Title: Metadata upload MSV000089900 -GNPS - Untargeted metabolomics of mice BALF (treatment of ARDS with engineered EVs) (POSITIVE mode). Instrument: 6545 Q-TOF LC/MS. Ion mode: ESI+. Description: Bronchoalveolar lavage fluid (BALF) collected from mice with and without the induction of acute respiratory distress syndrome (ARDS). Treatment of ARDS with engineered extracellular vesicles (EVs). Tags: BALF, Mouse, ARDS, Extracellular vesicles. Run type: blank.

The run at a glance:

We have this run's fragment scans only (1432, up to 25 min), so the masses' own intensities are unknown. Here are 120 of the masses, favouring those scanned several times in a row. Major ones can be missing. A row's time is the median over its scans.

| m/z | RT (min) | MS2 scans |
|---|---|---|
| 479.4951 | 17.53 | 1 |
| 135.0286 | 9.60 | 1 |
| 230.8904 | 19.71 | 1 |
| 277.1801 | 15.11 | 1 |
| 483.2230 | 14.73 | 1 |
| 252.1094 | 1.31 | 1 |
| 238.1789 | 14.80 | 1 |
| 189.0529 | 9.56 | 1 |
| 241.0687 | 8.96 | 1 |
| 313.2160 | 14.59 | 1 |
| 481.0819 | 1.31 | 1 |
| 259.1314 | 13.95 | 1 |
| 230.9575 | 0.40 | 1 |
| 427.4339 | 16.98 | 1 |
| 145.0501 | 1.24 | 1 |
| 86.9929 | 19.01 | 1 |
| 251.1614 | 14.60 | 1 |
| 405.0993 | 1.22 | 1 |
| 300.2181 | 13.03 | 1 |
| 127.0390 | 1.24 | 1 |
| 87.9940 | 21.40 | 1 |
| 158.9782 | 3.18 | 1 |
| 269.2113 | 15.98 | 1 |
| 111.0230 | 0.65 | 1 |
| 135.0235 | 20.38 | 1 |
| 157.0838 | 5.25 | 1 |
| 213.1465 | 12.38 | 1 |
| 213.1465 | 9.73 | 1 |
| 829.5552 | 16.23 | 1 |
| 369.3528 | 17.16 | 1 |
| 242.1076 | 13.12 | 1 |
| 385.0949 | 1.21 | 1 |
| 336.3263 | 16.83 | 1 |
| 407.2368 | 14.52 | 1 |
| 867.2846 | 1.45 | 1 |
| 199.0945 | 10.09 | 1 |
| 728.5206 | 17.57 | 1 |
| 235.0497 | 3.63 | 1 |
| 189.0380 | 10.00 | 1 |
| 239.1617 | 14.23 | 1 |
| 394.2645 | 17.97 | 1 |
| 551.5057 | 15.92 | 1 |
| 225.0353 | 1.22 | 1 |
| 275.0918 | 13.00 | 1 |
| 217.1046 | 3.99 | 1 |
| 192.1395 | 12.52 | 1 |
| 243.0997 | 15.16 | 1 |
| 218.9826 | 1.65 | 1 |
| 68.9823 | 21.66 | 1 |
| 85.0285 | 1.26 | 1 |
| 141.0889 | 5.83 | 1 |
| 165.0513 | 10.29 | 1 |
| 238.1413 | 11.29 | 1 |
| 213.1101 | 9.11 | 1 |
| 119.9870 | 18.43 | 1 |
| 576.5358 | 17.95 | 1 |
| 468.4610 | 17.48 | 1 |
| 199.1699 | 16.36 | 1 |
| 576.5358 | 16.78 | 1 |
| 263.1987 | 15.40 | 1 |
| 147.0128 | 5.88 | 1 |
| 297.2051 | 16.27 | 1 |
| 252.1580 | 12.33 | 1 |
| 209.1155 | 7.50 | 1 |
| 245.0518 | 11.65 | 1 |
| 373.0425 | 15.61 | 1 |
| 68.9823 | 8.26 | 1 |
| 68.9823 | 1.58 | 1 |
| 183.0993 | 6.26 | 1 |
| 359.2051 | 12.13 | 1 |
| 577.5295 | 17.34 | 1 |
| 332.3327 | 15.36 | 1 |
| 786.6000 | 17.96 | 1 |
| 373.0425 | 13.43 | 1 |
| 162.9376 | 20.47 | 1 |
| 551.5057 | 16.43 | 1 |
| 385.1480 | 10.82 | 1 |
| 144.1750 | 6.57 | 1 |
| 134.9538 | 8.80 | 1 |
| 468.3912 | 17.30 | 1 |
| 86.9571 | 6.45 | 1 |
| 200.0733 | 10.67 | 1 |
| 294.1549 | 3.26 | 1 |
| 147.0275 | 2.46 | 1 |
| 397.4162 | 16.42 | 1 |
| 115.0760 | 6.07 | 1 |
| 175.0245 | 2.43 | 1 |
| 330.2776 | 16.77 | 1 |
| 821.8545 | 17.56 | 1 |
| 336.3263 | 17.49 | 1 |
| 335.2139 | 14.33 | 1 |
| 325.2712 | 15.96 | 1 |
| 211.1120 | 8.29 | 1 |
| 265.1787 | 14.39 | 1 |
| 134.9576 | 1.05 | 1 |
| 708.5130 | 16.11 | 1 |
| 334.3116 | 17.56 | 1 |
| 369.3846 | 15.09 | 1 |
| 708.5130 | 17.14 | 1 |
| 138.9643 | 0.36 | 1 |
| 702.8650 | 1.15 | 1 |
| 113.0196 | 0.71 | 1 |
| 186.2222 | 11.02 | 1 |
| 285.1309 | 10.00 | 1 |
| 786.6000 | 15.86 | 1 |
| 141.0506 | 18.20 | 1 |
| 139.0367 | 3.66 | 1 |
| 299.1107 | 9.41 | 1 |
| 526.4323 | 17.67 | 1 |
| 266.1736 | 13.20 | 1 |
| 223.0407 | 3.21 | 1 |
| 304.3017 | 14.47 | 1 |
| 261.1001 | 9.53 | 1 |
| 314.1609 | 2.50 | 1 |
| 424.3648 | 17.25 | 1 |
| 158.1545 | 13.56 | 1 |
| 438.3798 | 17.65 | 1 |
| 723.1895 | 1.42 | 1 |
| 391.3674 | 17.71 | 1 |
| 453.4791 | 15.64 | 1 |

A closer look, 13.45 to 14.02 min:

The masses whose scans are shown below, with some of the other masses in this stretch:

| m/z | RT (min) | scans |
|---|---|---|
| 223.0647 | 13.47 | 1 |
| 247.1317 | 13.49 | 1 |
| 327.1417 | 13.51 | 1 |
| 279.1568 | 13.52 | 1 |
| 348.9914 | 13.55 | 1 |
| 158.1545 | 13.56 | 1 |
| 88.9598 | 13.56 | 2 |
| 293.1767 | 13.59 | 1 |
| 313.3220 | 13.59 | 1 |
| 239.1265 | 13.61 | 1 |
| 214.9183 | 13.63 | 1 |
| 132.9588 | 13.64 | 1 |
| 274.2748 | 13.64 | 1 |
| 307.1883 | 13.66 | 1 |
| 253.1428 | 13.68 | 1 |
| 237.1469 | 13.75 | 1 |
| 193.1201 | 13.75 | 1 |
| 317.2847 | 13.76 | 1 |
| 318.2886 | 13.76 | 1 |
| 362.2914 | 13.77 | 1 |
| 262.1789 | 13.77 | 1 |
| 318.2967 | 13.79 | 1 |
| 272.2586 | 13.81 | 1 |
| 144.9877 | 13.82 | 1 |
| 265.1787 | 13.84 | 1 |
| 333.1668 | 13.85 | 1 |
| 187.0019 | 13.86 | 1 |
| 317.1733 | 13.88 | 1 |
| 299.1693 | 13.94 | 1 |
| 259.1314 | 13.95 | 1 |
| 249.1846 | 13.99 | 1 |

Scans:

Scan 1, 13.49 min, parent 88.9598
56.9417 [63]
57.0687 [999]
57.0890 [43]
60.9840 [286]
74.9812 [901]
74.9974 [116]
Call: Likely inorganic or metal-containing ion. A better scan would help confirm this.

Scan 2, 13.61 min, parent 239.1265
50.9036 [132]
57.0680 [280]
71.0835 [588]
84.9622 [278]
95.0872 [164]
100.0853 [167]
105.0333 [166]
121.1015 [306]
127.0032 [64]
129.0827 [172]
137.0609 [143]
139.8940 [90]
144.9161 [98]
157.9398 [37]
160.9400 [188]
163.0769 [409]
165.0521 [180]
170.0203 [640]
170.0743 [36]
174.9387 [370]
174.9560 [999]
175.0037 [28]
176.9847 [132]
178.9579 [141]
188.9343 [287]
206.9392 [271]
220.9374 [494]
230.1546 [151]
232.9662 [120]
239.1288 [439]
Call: Unknown.

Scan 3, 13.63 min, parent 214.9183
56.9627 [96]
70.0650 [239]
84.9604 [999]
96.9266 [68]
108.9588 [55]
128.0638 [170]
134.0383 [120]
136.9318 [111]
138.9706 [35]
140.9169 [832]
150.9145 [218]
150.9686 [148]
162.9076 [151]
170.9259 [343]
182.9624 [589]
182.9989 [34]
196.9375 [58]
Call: Neutral losses: C2H2O3 to 140.9169.

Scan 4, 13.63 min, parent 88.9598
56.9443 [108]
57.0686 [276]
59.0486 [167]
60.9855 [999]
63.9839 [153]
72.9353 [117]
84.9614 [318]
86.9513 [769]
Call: Likely inorganic or metal-containing ion.

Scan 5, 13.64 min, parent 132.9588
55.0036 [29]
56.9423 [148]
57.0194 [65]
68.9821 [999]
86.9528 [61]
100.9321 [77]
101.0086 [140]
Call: Likely inorganic or metal-containing ion.

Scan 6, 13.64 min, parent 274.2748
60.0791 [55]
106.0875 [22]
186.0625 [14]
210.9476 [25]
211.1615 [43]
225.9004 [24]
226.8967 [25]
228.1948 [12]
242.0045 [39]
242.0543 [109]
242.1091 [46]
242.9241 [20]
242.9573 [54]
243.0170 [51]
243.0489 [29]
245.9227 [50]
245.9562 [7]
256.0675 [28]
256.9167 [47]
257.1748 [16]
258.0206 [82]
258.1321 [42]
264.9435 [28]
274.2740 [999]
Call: Unassigned.

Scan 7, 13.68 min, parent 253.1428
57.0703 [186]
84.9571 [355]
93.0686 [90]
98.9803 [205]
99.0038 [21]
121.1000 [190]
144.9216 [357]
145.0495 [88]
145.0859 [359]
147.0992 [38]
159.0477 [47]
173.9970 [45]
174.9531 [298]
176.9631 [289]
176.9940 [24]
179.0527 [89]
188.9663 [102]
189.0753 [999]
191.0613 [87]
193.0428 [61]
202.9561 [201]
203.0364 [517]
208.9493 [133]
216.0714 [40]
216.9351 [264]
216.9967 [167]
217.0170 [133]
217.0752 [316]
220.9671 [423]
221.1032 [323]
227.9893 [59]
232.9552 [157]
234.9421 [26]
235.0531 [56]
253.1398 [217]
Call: Neutral losses: C5H8O4 to 121.1000.

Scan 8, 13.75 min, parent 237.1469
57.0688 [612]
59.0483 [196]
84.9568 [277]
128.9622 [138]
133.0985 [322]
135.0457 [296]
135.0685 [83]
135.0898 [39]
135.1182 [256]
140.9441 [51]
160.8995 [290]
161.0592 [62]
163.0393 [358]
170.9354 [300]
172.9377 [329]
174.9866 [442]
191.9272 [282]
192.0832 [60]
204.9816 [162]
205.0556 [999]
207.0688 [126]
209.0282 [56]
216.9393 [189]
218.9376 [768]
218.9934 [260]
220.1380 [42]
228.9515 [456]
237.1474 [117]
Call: No confident match or formula.

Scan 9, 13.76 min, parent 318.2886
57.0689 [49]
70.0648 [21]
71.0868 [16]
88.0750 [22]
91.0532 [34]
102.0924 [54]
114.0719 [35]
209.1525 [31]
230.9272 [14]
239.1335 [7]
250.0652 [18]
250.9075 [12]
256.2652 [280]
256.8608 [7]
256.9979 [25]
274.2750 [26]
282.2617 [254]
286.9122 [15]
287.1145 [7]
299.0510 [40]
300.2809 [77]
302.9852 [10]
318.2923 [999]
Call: Neutral losses: H2O to 300.2809.

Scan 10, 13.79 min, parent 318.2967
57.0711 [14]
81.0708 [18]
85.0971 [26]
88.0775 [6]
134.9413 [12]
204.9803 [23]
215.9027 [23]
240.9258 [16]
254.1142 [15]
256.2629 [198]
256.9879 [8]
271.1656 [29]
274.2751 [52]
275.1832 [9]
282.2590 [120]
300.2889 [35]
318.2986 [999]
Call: Tentative composition C18H40NO3+.
Fragment ions:
318.2986: precursor
300.2889: C18H38NO2+
274.2751: C16H36NO2+
256.2629: C16H34NO+
81.0708: C6H9+
57.0711: C4H9+

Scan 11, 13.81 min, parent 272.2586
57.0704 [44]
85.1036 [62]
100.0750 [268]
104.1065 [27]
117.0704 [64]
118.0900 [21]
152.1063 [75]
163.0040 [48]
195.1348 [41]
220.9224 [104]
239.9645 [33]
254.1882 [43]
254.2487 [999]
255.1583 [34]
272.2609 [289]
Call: C16H34NO2+; most likely C16H33NO2 as [M+H]+. No structure assigned.
Fragment ions:
272.2609: precursor
254.2487: C16H32NO+
100.0750: C5H10NO+
57.0704: C4H9+

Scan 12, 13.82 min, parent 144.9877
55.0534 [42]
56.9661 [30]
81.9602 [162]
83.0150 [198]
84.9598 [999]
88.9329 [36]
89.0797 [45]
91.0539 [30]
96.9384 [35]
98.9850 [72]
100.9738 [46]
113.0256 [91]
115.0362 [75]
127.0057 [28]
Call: Likely inorganic or metal-containing ion.

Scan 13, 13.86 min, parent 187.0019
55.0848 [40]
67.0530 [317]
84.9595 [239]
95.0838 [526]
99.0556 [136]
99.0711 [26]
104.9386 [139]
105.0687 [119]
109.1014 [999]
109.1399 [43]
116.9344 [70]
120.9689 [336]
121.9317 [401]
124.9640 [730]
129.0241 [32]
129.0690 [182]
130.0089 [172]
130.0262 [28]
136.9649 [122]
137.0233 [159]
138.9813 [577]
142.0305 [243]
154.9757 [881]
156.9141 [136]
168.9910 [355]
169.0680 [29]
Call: Neutral losses: H2O to 168.9910, CH4O to 154.9757.

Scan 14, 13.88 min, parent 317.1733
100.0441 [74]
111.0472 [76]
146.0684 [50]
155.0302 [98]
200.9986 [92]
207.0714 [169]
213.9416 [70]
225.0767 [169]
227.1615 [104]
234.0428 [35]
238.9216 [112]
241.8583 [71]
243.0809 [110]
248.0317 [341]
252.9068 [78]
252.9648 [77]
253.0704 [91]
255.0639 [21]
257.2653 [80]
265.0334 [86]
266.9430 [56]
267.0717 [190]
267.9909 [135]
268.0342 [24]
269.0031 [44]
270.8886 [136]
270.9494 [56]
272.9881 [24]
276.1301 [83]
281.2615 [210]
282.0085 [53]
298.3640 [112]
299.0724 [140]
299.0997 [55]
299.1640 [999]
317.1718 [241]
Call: Tentative composition C17H26NaO4+. This ion alone may not settle the call. Some main peaks are unassigned, so the spectrum may be mixed.

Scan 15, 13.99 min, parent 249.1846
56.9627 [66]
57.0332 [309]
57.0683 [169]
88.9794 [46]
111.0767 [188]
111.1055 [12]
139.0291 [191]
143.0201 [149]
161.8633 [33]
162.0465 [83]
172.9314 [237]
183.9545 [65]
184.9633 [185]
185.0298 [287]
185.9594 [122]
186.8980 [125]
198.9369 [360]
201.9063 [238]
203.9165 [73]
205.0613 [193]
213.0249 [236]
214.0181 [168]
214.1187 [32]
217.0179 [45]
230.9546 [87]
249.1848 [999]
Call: No confident match or formula.

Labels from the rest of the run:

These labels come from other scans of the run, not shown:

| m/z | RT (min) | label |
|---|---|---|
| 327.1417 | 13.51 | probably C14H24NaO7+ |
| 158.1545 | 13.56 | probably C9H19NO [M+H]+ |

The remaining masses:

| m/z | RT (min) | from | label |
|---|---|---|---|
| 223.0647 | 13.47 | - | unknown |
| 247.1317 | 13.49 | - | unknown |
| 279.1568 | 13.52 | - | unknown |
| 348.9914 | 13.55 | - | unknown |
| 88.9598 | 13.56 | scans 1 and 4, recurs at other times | probably an inorganic or metal-containing ion (perhaps background, or a peak's tail) |
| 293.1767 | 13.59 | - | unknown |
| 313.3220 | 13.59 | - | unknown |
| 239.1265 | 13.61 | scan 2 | unknown |
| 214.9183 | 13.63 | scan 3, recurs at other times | unknown (perhaps background, or a peak's tail) |
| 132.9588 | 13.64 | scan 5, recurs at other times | probably an inorganic or metal-containing ion (perhaps background, or a peak's tail) |
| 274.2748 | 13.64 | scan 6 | unknown |
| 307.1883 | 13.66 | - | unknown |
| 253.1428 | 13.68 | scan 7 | unknown |
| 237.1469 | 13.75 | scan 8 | unknown |
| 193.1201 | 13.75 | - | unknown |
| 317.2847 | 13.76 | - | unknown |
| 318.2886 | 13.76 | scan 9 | unknown |
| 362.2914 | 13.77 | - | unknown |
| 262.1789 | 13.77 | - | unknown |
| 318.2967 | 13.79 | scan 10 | tentatively C18H40NO3+ |
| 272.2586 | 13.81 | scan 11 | probably C16H33NO2 [M+H]+ |
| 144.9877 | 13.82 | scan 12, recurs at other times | probably an inorganic or metal-containing ion (perhaps background, or a peak's tail) |
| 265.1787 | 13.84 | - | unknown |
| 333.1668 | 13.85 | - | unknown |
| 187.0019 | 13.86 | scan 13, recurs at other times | unknown (perhaps background, or a peak's tail) |
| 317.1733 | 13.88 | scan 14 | tentatively C17H26NaO4+ (the spectrum may be mixed) |
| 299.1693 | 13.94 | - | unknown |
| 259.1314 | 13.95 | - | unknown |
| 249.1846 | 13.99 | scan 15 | unknown |